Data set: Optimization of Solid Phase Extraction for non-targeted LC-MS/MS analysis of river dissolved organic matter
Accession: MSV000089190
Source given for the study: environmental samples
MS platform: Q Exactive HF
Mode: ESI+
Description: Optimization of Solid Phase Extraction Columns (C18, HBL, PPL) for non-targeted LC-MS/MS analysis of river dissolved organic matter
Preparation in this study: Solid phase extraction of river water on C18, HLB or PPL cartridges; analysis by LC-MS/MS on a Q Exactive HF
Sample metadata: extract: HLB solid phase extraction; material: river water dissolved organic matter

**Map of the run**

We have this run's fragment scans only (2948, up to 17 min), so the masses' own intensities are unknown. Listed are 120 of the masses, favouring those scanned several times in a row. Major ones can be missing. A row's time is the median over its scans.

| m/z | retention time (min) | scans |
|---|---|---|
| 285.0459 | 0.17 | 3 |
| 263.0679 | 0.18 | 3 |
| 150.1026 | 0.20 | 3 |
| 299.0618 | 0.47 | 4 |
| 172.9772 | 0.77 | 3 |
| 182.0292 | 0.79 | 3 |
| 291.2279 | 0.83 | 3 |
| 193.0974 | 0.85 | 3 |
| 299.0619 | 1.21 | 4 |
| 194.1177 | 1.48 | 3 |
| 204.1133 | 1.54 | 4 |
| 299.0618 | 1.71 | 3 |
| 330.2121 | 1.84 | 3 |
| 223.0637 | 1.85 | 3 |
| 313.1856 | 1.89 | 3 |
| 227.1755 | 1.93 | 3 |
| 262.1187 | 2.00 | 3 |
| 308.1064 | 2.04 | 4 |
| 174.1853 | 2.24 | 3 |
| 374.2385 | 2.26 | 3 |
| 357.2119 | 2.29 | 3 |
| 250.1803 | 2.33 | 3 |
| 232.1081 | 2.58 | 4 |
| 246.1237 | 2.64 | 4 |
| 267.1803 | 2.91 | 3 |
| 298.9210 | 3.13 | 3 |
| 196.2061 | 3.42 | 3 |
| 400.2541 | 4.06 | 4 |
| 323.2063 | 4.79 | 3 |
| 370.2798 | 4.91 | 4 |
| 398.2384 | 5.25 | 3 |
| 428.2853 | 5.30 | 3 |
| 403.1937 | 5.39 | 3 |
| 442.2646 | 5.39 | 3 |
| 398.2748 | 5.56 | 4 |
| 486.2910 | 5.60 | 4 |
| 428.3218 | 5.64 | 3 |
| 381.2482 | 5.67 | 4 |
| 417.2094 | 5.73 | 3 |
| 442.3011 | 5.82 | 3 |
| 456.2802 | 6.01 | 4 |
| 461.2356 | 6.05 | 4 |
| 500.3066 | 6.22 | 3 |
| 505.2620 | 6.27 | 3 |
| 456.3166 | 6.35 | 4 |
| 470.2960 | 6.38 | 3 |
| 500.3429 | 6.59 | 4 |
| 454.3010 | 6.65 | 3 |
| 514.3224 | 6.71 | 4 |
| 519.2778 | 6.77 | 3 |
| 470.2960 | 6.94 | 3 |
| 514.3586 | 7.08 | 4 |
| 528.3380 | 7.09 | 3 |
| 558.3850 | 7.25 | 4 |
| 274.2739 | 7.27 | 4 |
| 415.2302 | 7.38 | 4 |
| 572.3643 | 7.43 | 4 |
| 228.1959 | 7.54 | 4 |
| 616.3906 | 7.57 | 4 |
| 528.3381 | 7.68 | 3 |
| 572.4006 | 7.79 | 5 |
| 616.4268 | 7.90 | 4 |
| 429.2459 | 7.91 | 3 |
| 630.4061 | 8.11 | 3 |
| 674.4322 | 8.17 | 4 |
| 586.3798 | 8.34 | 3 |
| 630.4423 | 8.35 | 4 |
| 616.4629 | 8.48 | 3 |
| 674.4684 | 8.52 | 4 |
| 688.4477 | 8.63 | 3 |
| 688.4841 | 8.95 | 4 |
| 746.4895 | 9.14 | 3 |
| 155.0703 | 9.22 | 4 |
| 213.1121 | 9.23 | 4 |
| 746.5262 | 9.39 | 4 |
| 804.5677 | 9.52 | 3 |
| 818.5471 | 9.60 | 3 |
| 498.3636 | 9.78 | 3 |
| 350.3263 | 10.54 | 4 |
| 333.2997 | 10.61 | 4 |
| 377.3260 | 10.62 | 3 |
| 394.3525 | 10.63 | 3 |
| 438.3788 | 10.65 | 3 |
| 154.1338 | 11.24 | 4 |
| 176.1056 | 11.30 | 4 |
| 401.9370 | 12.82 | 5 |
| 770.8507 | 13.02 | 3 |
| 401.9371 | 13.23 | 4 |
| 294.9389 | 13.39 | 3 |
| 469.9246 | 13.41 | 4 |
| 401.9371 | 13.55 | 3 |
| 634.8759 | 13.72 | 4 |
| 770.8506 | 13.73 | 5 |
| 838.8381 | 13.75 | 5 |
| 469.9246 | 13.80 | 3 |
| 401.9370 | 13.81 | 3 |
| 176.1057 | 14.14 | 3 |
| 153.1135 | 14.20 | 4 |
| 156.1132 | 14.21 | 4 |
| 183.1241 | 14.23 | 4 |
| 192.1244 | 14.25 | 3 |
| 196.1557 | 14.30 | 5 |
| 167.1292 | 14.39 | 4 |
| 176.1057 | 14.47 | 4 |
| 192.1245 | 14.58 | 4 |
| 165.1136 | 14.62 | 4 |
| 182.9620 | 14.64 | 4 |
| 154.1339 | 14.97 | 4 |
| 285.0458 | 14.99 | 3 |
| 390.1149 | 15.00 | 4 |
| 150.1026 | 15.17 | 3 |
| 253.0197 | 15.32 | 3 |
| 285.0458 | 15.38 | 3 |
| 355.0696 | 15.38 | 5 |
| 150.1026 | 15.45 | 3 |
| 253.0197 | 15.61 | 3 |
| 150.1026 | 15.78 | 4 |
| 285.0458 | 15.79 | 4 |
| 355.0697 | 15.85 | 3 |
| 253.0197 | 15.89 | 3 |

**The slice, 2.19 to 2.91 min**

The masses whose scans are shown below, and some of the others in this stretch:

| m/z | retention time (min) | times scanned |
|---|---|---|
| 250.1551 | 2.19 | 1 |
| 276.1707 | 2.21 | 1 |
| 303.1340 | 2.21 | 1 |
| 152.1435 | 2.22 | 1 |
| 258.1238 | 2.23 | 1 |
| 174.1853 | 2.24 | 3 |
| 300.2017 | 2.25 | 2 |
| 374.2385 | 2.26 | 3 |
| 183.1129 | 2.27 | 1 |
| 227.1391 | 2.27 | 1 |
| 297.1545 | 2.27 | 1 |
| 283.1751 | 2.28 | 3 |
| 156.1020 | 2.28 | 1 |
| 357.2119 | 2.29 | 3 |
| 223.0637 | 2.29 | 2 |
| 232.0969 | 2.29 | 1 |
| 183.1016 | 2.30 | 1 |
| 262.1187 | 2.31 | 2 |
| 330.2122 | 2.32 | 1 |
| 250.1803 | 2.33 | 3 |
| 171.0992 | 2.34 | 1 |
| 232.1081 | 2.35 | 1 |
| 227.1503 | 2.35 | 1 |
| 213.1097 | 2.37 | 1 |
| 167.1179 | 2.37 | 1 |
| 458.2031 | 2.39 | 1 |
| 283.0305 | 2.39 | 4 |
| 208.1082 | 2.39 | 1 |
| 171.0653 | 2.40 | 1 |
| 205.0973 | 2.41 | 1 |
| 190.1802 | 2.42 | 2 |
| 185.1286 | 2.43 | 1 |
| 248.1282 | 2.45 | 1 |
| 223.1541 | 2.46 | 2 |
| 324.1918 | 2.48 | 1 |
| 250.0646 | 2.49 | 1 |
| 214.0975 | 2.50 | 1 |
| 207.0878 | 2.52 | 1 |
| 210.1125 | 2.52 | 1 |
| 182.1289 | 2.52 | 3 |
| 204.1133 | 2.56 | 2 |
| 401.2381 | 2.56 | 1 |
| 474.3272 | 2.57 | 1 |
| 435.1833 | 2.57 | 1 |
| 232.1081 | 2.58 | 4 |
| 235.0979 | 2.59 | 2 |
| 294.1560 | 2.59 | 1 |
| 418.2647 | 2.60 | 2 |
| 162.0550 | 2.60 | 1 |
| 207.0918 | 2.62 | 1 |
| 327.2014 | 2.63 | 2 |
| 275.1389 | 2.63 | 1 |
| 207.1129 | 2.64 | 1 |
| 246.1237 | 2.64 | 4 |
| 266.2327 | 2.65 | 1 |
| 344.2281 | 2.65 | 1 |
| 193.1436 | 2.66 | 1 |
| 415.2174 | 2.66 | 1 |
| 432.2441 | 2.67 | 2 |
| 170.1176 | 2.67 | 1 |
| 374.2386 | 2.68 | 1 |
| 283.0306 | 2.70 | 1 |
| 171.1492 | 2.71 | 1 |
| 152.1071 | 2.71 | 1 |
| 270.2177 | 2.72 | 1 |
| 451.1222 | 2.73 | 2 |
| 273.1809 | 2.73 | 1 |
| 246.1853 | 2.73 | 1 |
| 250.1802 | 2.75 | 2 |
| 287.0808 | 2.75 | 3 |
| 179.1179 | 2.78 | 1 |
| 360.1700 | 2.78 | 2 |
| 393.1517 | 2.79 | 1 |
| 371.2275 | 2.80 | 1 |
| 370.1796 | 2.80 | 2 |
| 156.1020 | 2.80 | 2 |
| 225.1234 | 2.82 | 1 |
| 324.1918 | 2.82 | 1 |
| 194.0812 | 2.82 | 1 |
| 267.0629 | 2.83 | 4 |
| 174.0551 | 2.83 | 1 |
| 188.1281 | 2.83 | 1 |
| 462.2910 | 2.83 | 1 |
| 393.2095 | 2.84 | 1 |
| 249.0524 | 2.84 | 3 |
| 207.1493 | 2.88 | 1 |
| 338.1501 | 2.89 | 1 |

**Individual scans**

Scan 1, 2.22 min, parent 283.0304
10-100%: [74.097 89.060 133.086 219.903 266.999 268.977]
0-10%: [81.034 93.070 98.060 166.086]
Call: Likely inorganic or metal-containing ion. This scan alone may not settle the call. Confidence 0.78.

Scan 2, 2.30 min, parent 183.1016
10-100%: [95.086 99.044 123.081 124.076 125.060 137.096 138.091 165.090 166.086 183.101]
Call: Ion C10H15O3+, likely [M+H]+ of C10H14O3; structure open.

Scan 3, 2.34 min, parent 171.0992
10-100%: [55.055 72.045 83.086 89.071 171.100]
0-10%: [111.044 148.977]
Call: Low-mass fragments fit 111.044 C6H7O2+.

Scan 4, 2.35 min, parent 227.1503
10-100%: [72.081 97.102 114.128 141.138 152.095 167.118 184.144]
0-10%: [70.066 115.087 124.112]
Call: Ion C10H19N4O2+, likely [M+H]+ of C10H18N4O2; structure open. Confidence 0.95.
Fragment ions:
  70.066: C4H8N+
  72.081: C4H10N+
  97.102: C7H13+
  114.128: C7H16N+
  115.087: C5H11N2O+
  124.112: C8H14N+
  141.138: C8H17N2+ (C2H2N2O2 lost)
  152.095: C8H12N2O+•
  167.118: C9H15N2O+ (CH4N2O lost)
  184.144: C9H18N3O+ (HNCO lost)

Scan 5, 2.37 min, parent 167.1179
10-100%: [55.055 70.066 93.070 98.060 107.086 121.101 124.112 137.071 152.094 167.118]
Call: Ion C9H15N2O+, likely [M+H]+ of C9H14N2O; structure open. Confidence 0.85.
Fragment ions:
  55.055: C4H7+
  70.066: C4H8N+ (C5H7NO lost)
  93.070: C7H9+ (C2H6N2O lost)
  98.060: C5H8NO+ (C4H7N lost)
  107.086: C8H11+ (CH4N2O lost)
  124.112: C8H14N+ (HNCO lost)
  137.071: C7H9N2O+ (C2H6 lost)
  152.094: C8H12N2O+•
  167.118: C9H15N2O+ (precursor)

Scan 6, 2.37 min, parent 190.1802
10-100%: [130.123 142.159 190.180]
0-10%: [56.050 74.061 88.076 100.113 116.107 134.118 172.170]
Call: Ion C10H24NO2+, likely [M+H]+ of C10H23NO2; structure open. Confidence 0.78. Likely class: Organonitrogen compounds.
Fragment ions:
  56.050: C3H6N+
  74.061: C3H8NO+
  88.076: C4H10NO+
  100.113: C6H14N+ (C4H10O2 lost)
  130.123: C7H16NO+ (C3H8O lost)
  142.159: C9H20N+ (CH4O2 lost)
  172.170: C10H22NO+ (H2O lost)
  190.180: C10H24NO2+ (precursor)
Ranked candidates for C10H23NO2 [M+H]+:
  N-butyl-N-(2-hydroxyethyl)butan-1-amine oxide, CCCC[N+]([O-])(CCO)CCCC (in silico), p=0.08
  2-(dibutylamino)ethane-1,1-diol, CCCCN(CCCC)CC(O)O, p=0.04
  none of these, p=0.88

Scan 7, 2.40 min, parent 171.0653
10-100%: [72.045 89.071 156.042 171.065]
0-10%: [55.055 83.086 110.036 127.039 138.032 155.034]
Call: Ion C8H11O4+, likely [M+H]+ of C8H10O4; structure open.

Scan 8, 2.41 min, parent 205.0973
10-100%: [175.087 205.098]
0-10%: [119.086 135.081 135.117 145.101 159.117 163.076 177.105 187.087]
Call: Ion formula C11H13N2O2+; adduct and structure open. Confidence 0.97.
Fragment ions:
  119.086: C9H11+ (C2H2N2O2 lost)
  135.081: C9H11O+ (C2H2N2O lost)
  163.076: C10H11O2+ (CH2N2 lost)
  175.087: C10H11N2O+ (CH2O lost)
  187.087: C11H11N2O+ (H2O lost)
  205.098: C11H13N2O2+ (precursor)

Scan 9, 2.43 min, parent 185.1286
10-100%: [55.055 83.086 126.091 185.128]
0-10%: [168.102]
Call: Ion formula C9H17N2O2+; adduct and structure open. Confidence 0.94.
Fragment ions:
  55.055: C4H7+
  83.086: C6H11+
  126.091: C7H12NO+ (C2H5NO lost)
  168.102: C9H14NO2+ (NH3 lost)
  185.128: C9H17N2O2+ (precursor)

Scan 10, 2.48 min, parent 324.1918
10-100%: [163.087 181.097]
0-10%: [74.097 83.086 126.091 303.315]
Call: C16H26N3O4+ fits the precursor's mass; [M+H]+ of C16H25N3O4. Structure not assigned.
Fragment ions:
  83.086: C6H11+
  126.091: C7H12NO+
  163.087: C9H11N2O+
  181.097: C9H13N2O2+

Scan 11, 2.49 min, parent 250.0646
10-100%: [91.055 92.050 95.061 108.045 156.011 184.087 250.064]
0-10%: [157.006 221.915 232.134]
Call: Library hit: Sulfapyridine; C11H11N3O2S; [M+H]+; Nc1ccc(S(=O)(=O)Nc2ccccn2)cc1. Compound class: Benzenoids / Benzene and substituted derivatives.
Fragment ions:
  92.050: C6H6N+ from *c1ccc(N)cc1
  95.061: C5H7N2+ from *Nc1ccccn1
  108.045: C6H6NO+
  156.011: C6H6NO2S+ from *S(=O)(=O)c1ccc(N)cc1
  157.006: C5H5N2O2S+ from *S(=O)(=O)Nc1ccccn1
  184.087: C11H10N3+ (H2O2S lost)
  250.064: C11H12N3O2S+ (precursor)

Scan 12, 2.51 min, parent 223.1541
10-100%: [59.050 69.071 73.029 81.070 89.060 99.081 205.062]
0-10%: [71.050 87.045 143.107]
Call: Ion C10H23O5+, likely [M+H]+ of C10H22O5; structure open. Confidence 0.96.
Fragment ions:
  59.050: C3H7O+
  69.071: C5H9+
  71.050: C4H7O+
  73.029: C3H5O2+
  81.070: C6H9+
  87.045: C4H7O2+
  89.060: C4H9O2+
  99.081: C6H11O+
  143.107: C8H15O2+

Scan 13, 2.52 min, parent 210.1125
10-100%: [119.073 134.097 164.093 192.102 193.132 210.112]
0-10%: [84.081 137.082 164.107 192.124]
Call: Ion C11H16NO3+, likely [M+H]+ of C11H15NO3; structure open. Confidence 0.96.
Fragment ions:
  84.081: C5H10N+
  119.073: C8H9N+•
  134.097: C9H12N+ (C2H4O3 lost)
  164.107: C10H14NO+ (CH2O2 lost)
  192.102: C11H14NO2+ (H2O lost)
  210.112: C11H16NO3+ (precursor)
Ranked candidates for C11H15NO3 [M+H]+:
  CCc1ccc(CCOC(=O)CO)nc1 (in silico), p=0.11
  none of these, p=0.89

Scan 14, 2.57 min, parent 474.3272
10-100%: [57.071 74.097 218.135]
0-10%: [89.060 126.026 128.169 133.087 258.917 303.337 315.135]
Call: Low-mass fragments fit 89.060 C4H9O2+, 74.097 C4H12N+.

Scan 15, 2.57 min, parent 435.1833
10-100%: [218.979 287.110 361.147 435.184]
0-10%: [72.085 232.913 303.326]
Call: Best ion formula, uncertain: C17H32NaO11+.

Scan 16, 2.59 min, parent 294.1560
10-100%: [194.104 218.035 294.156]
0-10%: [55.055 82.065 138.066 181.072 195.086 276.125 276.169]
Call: Best ion formula, uncertain: C13H20N5O3+. Confidence 0.61.
Fragment ions:
  55.055: C4H7+
  82.065: C5H8N+
  138.066: C6H8N3O+
  181.072: C7H9N4O2+
  194.104: C8H12N5O+
  294.156: C13H20N5O3+ (precursor)

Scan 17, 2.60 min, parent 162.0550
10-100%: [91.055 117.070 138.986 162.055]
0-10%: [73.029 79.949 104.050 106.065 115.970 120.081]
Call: Ion formula C9H8NO2+; adduct and structure open. Confidence 0.94.
Fragment ions:
  73.029: C3H5O2+ (C6H3N lost)
  91.055: C7H7+ (C2HNO2 lost)
  104.050: C7H6N+ (C2H2O2 lost)
  106.065: C7H8N+ (C2O2 lost)
  162.055: C9H8NO2+ (precursor)
Ranked candidates for C9H9NO3 [M+H-H2O]+:
  Hippuric acid, O=C(O)CNC(=O)c1ccccc1, p=0.10
  none of these, p=0.90

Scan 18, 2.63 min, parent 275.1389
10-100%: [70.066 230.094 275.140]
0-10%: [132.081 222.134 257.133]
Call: Ion C15H19N2O3+, likely [M+H]+ of C15H18N2O3; structure open. Confidence 0.94. Likely class: Carboxylic acids and derivatives.
Fragment ions:
  70.066: C4H8N+
  230.094: C14H14O3+•
  275.140: C15H19N2O3+ (precursor)
Ranked candidates for C15H18N2O3 [M+H]+:
  O=C(O)C1Cc2ccccc2CN1C(=O)C1CCCN1, p=0.32
  O=C(NC1(C(=O)O)Cc2ccccc2C1)C1CCCN1 (in silico), p=0.05
  O=C(O)C1c2ccccc2CCN1C(=O)C1CCCN1, p=0.04
  none of these, p=0.59

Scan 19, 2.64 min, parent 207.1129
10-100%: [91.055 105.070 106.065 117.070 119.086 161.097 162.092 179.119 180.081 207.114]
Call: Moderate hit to Phenylethylmalonamide, CCC(C(N)=O)(C(N)=O)c1ccccc1; C11H14N2O2 as [M+H]+. The formula is firmer than the structure. Class: Benzenoids > Benzene and substituted derivatives.
Fragment ions:
  91.055: C7H7+
  106.065: C7H8N+
  117.070: C9H9+ (C2H6N2O2 lost)
  119.086: C9H11+ (C2H4N2O2 lost)
  162.092: C10H12NO+ (CH3NO lost)
  207.114: C11H15N2O2+ (precursor)

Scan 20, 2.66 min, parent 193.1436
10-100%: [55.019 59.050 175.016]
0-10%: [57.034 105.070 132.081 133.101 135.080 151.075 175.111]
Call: Ion C9H21O4+, likely [M+H]+ of C9H20O4; structure open. Confidence 0.82.
Fragment ions:
  55.019: C3H3O+
  57.034: C3H5O+
  59.050: C3H7O+
  105.070: C8H9+
Ranked candidates for C9H20O4 [M+H]+:
  3-[3-(3-hydroxypropoxy)propoxy]propan-1-ol, OCCCOCCCOCCCO, p=0.14
  2-[2-(2-hydroxypropoxy)propoxy]propan-1-ol, CC(O)COC(C)COC(C)CO, p=0.05
  CC(CO)OCCCOCCCO (in silico), p=0.03
  none of these, p=0.78

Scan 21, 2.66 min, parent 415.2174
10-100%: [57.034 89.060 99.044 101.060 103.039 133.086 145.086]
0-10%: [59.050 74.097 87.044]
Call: Ion C17H35O11+, likely [M+H]+ of C17H34O11; structure open. Confidence 0.99. Likely class: Glycerolipids.
Fragment ions:
  57.034: C3H5O+
  59.050: C3H7O+
  87.044: C4H7O2+
  89.060: C4H9O2+
  99.044: C5H7O2+
  101.060: C5H9O2+
  103.039: C4H7O3+
  133.086: C6H13O3+
  145.086: C7H13O3+

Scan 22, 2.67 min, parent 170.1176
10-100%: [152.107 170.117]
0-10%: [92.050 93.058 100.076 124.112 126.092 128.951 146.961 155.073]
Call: Ion C9H16NO2+, likely [M+H]+ of C9H15NO2; structure open. Confidence 0.85.
Fragment ions:
  92.050: C6H6N+
  93.058: C6H7N+•
  100.076: C5H10NO+ (C4H6O lost)
  124.112: C8H14N+ (CH2O2 lost)
  126.092: C7H12NO+ (C2H4O lost)
  152.107: C9H14NO+ (H2O lost)
  170.117: C9H16NO2+ (precursor)

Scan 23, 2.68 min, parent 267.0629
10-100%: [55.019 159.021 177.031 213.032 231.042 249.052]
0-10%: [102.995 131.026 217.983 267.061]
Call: [M+H]+ of C9H15O7P; best candidate, uncertain: 3-[bis(2-carboxyethyl)phosphoryl]propanoic acid, O=C(O)CCP(=O)(CCC(=O)O)CCC(=O)O. Confidence 0.54. Likely class: Carboxylic acids and derivatives.
Fragment ions:
  55.019: C3H3O+
  159.021: C6H8O3P+
  177.031: C6H10O4P+ (C3H6O3 lost)
  213.032: C9H10O4P+ (3 H2O lost)
  231.042: C9H12O5P+ (2 H2O lost)
  249.052: C9H14O6P+ (H2O lost)
  267.061: C9H16O7P+ (precursor)
Ranked candidates for C9H15O7P [M+H]+:
  3-[bis(2-carboxyethyl)phosphoryl]propanoic acid, O=C(O)CCP(=O)(CCC(=O)O)CCC(=O)O, p=0.54
  none of these, p=0.46

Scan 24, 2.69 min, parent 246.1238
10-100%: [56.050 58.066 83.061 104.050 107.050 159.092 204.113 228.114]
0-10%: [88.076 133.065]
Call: [M+H]+ of C13H15N3O2; best candidate, uncertain: 4-Acetamidoantipyrine, CC(=O)Nc1c(C)n(C)n(-c2ccccc2)c1=O. Confidence 0.59. Likely class: Azoles.
Fragment ions:
  56.050: C3H6N+
  58.066: C3H8N+
  83.061: C4H7N2+
  88.076: C4H10NO+
  104.050: C7H6N+
  107.050: C7H7O+
  133.065: C9H9O+
  159.092: C10H11N2+ (C3H5NO2 lost)
  204.113: C11H14N3O+ (C2H2O lost)
  228.114: C13H14N3O+ (H2O lost)
Ranked candidates for C13H15N3O2 [M+H]+:
  4-Acetamidoantipyrine, CC(=O)Nc1c(C)n(C)n(-c2ccccc2)c1=O, p=0.59
  none of these, p=0.41

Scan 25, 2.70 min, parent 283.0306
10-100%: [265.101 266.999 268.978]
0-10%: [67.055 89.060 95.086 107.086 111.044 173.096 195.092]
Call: Likely inorganic or metal-containing ion. This scan alone may not settle the call. Confidence 0.78.

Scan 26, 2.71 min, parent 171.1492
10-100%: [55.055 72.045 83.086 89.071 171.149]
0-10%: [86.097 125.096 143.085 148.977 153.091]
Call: Ion C9H19N2O+, likely [M+H]+ of C9H18N2O; structure open. Confidence 0.89.
Fragment ions:
  55.055: C4H7+
  72.045: C3H6NO+ (C6H13N lost)
  83.086: C6H11+ (C3H8N2O lost)
  86.097: C5H12N+ (C4H7NO lost)
  89.071: C3H9N2O+ (C6H10 lost)
  125.096: C8H13O+ (CH6N2 lost)
  171.149: C9H19N2O+ (precursor)
Ranked candidates for C9H18N2O [M+H]+:
  3-Cyclohexyl-1,1-dimethylurea, CN(C)C(=O)NC1CCCCC1, p=0.23
  none of these, p=0.77

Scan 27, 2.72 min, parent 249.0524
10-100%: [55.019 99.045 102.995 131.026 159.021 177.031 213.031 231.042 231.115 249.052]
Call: Best ion formula, uncertain: C9H14O6P+. Confidence 0.79.
Fragment ions:
  55.019: C3H3O+
  99.045: C5H7O2+
  159.021: C6H8O3P+ (C3H6O3 lost)
  177.031: C6H10O4P+ (C3H4O2 lost)
  213.031: C9H10O4P+ (2 H2O lost)
  231.042: C9H12O5P+ (H2O lost)
  249.052: C9H14O6P+ (precursor)

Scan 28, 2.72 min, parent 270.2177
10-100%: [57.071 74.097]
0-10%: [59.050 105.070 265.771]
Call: Ranked ion formulas (unconfirmed): C14H28N3O2+, score 0.47. Low-mass fragments fit 74.097 C4H12N+.

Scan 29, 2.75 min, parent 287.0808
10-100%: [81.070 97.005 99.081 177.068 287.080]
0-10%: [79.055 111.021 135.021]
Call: [M+H]+ of C9H20O6P2, probably CCC1(COP(C)(=O)OC)COP(C)(=O)OC1. Confidence 0.78. Likely class: Organooxygen compounds.
Fragment ions:
  79.055: C6H7+
  81.070: C6H9+
  97.005: CH6O3P+
  99.081: C6H11O+
  111.021: C2H8O3P+
  135.021: C4H8O3P+
  177.068: C7H14O3P+ from *CC1(CC)COP(C)(=O)OC1
  287.080: C9H21O6P2+ (precursor)
Ranked candidates for C9H20O6P2 [M+H]+:
  CCC1(COP(C)(=O)OC)COP(C)(=O)OC1, p=0.78
  none of these, p=0.22

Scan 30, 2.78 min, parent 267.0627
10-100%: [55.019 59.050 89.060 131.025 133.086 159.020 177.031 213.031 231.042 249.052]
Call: [M+H]+ of C9H15O7P; best candidate, uncertain: 3-[bis(2-carboxyethyl)phosphoryl]propanoic acid, O=C(O)CCP(=O)(CCC(=O)O)CCC(=O)O. Confidence 0.52. Likely class: Carboxylic acids and derivatives.
Fragment ions:
  55.019: C3H3O+
  59.050: C3H7O+
  89.060: C4H9O2+
  133.086: C6H13O3+
  159.020: C6H8O3P+
  177.031: C6H10O4P+ (C3H6O3 lost)
  213.031: C9H10O4P+ (3 H2O lost)
  231.042: C9H12O5P+ (2 H2O lost)
  249.052: C9H14O6P+ (H2O lost)
Ranked candidates for C9H15O7P [M+H]+:
  3-[bis(2-carboxyethyl)phosphoryl]propanoic acid, O=C(O)CCP(=O)(CCC(=O)O)CCC(=O)O, p=0.52
  none of these, p=0.48

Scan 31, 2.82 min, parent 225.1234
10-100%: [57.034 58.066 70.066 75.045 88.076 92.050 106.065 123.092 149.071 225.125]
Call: Ion C11H17N2O3+, likely [M+H]+ of C11H16N2O3; structure open. Confidence 0.92.
Fragment ions:
  57.034: C3H5O+
  58.066: C3H8N+
  70.066: C4H8N+
  75.045: C3H7O2+
  88.076: C4H10NO+
  92.050: C6H6N+
  106.065: C7H8N+
  123.092: C7H11N2+
  149.071: C8H9N2O+ (C3H8O2 lost)
  225.125: C11H17N2O3+ (precursor)

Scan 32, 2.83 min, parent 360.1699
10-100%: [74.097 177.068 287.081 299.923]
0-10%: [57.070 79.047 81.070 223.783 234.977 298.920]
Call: Ranked ion formulas (unconfirmed): C13H32NO6P2+, score 0.14. Low-mass fragments fit 74.097 C4H12N+, 57.070 C4H9+.

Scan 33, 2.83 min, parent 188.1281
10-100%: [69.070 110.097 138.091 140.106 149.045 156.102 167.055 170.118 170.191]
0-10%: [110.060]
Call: Ion C9H18NO3+, likely [M+H]+ of C9H17NO3; structure open. Confidence 0.74.
Fragment ions:
  69.070: C5H9+
  110.060: C6H8NO+
  110.097: C7H12N+ (C2H6O3 lost)
  138.091: C8H12NO+
  140.106: C8H14NO+ (CH4O2 lost)
  156.102: C8H14NO2+ (CH4O lost)
  170.118: C9H16NO2+ (H2O lost)

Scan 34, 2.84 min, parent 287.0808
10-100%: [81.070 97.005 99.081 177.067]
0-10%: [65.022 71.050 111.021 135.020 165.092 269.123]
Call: [M+H]+ of C9H20O6P2, probably CCC1(COP(C)(=O)OC)COP(C)(=O)OC1. Confidence 0.77. Likely class: Organooxygen compounds.
Fragment ions:
  71.050: C4H7O+
  81.070: C6H9+
  97.005: CH6O3P+
  99.081: C6H11O+
  111.021: C2H8O3P+
  135.020: C4H8O3P+
  177.067: C7H14O3P+ from *CC1(CC)COP(C)(=O)OC1
Ranked candidates for C9H20O6P2 [M+H]+:
  CCC1(COP(C)(=O)OC)COP(C)(=O)OC1, p=0.77
  none of these, p=0.23

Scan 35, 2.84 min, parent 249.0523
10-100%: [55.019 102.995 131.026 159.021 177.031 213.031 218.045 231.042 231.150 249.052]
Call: Losses from the precursor: H2O to 231.042, 2 H2O to 213.031, C6H10O4 to 102.995.

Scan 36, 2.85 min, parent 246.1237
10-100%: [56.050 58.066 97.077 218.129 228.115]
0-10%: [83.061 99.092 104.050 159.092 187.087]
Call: [M+H]+ of C13H15N3O2; best candidate, uncertain: Cc1c(N(C)C=O)c(=O)n(-c2ccccc2)n1C. Confidence 0.63. Likely class: Azoles.
Fragment ions:
  56.050: C3H6N+
  58.066: C3H8N+
  83.061: C4H7N2+
  97.077: C5H9N2+
  99.092: C5H11N2+
  104.050: C7H6N+
  159.092: C10H11N2+ (C3H5NO2 lost)
  187.087: C11H11N2O+ (C2H5NO lost)
  218.129: C12H16N3O+ (CO lost)
  228.115: C13H14N3O+ (H2O lost)
Ranked candidates for C13H15N3O2 [M+H]+:
  Cc1c(N(C)C=O)c(=O)n(-c2ccccc2)n1C, p=0.63
  CN(C)c1c(C=O)n(C)n(-c2ccccc2)c1=O, p=0.03
  none of these, p=0.34

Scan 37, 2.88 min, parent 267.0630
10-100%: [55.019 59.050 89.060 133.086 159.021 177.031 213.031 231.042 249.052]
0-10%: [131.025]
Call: [M+H]+ of C9H15O7P; best candidate, uncertain: 3-[bis(2-carboxyethyl)phosphoryl]propanoic acid, O=C(O)CCP(=O)(CCC(=O)O)CCC(=O)O. Confidence 0.51. Likely class: Carboxylic acids and derivatives.
Fragment ions:
  55.019: C3H3O+
  59.050: C3H7O+
  89.060: C4H9O2+
  133.086: C6H13O3+
  159.021: C6H8O3P+
  177.031: C6H10O4P+ (C3H6O3 lost)
  213.031: C9H10O4P+ (3 H2O lost)
  231.042: C9H12O5P+ (2 H2O lost)
  249.052: C9H14O6P+ (H2O lost)
Ranked candidates for C9H15O7P [M+H]+:
  3-[bis(2-carboxyethyl)phosphoryl]propanoic acid, O=C(O)CCP(=O)(CCC(=O)O)CCC(=O)O, p=0.51
  none of these, p=0.49

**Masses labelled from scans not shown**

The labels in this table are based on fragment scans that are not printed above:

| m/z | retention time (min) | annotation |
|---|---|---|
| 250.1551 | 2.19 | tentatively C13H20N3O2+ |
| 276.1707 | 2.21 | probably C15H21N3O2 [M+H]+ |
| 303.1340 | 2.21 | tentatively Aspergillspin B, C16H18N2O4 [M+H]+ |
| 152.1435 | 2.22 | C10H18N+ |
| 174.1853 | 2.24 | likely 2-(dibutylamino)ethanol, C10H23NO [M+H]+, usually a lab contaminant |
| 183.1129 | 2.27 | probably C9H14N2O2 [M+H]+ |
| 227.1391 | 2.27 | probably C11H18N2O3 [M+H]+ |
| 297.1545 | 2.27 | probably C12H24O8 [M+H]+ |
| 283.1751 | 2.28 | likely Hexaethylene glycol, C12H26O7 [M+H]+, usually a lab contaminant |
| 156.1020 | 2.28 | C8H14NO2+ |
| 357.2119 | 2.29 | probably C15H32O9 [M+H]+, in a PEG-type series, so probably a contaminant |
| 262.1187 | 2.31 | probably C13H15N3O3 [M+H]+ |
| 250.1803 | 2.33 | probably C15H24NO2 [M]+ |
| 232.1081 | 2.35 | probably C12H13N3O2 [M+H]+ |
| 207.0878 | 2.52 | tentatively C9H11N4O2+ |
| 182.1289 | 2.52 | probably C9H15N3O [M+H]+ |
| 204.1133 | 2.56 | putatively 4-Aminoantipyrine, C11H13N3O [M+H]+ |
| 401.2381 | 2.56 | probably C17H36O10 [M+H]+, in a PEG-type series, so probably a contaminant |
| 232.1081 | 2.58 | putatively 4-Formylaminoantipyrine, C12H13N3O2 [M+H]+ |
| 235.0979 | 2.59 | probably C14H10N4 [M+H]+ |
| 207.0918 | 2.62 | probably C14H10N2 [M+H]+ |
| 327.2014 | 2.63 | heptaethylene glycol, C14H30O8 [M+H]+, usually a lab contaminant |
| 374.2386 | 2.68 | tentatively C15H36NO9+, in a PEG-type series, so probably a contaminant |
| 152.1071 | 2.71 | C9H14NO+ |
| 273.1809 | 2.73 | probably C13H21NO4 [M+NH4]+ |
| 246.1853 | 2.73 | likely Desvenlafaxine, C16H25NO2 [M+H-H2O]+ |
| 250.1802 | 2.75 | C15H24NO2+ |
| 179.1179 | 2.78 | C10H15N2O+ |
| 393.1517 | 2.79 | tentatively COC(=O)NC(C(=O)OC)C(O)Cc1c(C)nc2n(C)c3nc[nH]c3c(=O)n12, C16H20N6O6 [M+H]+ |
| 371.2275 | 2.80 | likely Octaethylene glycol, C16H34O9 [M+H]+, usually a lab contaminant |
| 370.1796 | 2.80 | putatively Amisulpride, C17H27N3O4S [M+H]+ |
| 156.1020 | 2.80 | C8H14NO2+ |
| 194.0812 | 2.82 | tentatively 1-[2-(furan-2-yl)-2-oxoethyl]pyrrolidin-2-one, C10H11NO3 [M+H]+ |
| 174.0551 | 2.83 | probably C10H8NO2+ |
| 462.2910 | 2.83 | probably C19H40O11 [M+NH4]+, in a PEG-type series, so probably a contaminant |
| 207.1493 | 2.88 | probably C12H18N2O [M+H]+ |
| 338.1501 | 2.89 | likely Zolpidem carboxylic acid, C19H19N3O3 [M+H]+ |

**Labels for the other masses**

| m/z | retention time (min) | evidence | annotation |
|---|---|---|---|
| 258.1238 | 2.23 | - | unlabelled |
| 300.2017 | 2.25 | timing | probably [M+NH4]+ of the molecule that gives 283.1751 (likely Hexaethylene glycol), usually a lab contaminant |
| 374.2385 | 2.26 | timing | probably [M+NH4]+ of the molecule that gives 357.2119 (C15H32O9), in a PEG-type series, so probably a contaminant |
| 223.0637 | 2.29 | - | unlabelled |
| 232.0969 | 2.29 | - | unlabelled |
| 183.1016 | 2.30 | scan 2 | probably C10H14O3 [M+H]+ |
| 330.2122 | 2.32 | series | likely a PEG-type polymer or detergent, in a series 44.026 Da apart in neutral mass |
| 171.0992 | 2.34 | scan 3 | unlabelled |
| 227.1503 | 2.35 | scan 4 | probably C10H18N4O2 [M+H]+ |
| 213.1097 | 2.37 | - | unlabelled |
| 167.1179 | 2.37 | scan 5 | probably C9H14N2O [M+H]+ |
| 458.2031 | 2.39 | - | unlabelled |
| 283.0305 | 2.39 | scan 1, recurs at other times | probably an inorganic or metal-containing ion (perhaps background, or a peak's tail) |
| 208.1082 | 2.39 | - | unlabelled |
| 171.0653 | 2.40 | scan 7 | probably C8H10O4 [M+H]+ |
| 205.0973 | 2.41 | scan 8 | C11H13N2O2+ |
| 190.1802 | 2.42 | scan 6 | probably C10H23NO2 [M+H]+ |
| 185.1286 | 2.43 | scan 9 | C9H17N2O2+ |
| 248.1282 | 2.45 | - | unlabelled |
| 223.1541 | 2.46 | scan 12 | probably C10H22O5 [M+H]+ |
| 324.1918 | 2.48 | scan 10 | probably C16H25N3O4 [M+H]+ |
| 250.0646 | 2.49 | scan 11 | putatively Sulfapyridine, C11H11N3O2S [M+H]+, often an added standard |
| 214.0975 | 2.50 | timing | probably [M+H-H2O]+ of the molecule that gives 232.1081 (putatively 4-Formylaminoantipyrine) |
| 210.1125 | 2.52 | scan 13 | probably C11H15NO3 [M+H]+ |
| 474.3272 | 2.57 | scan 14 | unlabelled |
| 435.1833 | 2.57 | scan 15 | tentatively C17H32NaO11+ |
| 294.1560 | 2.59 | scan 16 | tentatively C13H20N5O3+ |
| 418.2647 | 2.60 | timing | probably [M+NH4]+ of the molecule that gives 401.2381 (C17H36O10), in a PEG-type series, so probably a contaminant |
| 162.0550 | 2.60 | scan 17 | C9H8NO2+ |
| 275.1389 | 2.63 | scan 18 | probably C15H18N2O3 [M+H]+ |
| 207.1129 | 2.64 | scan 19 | tentatively Phenylethylmalonamide or an isomer, C11H14N2O2 [M+H]+ |
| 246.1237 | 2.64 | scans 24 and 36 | tentatively 4-Acetamidoantipyrine, C13H15N3O2 [M+H]+ |
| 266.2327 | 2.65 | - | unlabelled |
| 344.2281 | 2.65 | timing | probably [M+NH4]+ of the molecule that gives 327.2014 (heptaethylene glycol), usually a lab contaminant |
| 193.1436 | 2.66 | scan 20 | probably C9H20O4 [M+H]+ |
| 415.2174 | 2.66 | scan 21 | probably C17H34O11 [M+H]+ |
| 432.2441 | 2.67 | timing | probably [M+NH4]+ of the molecule that gives 415.2174 (C17H34O11) |
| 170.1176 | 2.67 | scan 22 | probably C9H15NO2 [M+H]+ |
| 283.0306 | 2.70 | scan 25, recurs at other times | probably an inorganic or metal-containing ion (perhaps background, or a peak's tail) |
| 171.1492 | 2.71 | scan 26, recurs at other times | probably C9H18N2O [M+H]+ (perhaps background, or a peak's tail) |
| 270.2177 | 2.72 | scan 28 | unlabelled |
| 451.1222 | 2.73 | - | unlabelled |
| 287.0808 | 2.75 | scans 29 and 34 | likely CCC1(COP(C)(=O)OC)COP(C)(=O)OC1, C9H20O6P2 [M+H]+, usually a lab contaminant |
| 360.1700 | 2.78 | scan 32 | unlabelled |
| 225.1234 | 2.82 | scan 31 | probably C11H16N2O3 [M+H]+ |
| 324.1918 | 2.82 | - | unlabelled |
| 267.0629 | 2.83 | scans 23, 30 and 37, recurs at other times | tentatively 3-[bis(2-carboxyethyl)phosphoryl]propanoic acid, C9H15O7P [M+H]+ (perhaps background, or a peak's tail) |
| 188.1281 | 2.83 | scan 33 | probably C9H17NO3 [M+H]+ |
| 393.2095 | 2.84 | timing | probably [M+Na]+ of the molecule that gives 371.2275 (likely Octaethylene glycol), usually a lab contaminant |
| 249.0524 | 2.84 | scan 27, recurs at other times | tentatively C9H14O6P+ (perhaps background, or a peak's tail) |

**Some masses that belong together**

- At 2.28 min, 2 masses probably come from one molecule, likely Hexaethylene glycol (C12H26O7), usually a lab contaminant: 283.1751 [M+H]+ and 300.2017 [M+NH4]+.
- At 2.29 min, 2 masses probably come from one molecule, C15H32O9, in a PEG-type series, so probably a contaminant: 357.2119 [M+H]+ and 374.2385 [M+NH4]+.
- At 2.56 min, 2 masses probably come from one molecule, C17H36O10, in a PEG-type series, so probably a contaminant: 401.2381 [M+H]+ and 418.2647 [M+NH4]+.
- At 2.58 min, 2 masses probably come from one molecule, putatively 4-Formylaminoantipyrine (C12H13N3O2): 232.1081 [M+H]+ and 214.0975 [M+H-H2O]+.
- At 2.63 min, 2 masses probably come from one molecule, heptaethylene glycol (C14H30O8), usually a lab contaminant: 327.2014 [M+H]+ and 344.2281 [M+NH4]+.
- At 2.66 min, 2 masses probably come from one molecule, C17H34O11: 415.2174 [M+H]+ and 432.2441 [M+NH4]+.
- At 2.80 min, 2 masses probably come from one molecule, likely Octaethylene glycol (C16H34O9), usually a lab contaminant: 371.2275 [M+H]+ and 393.2095 [M+Na]+.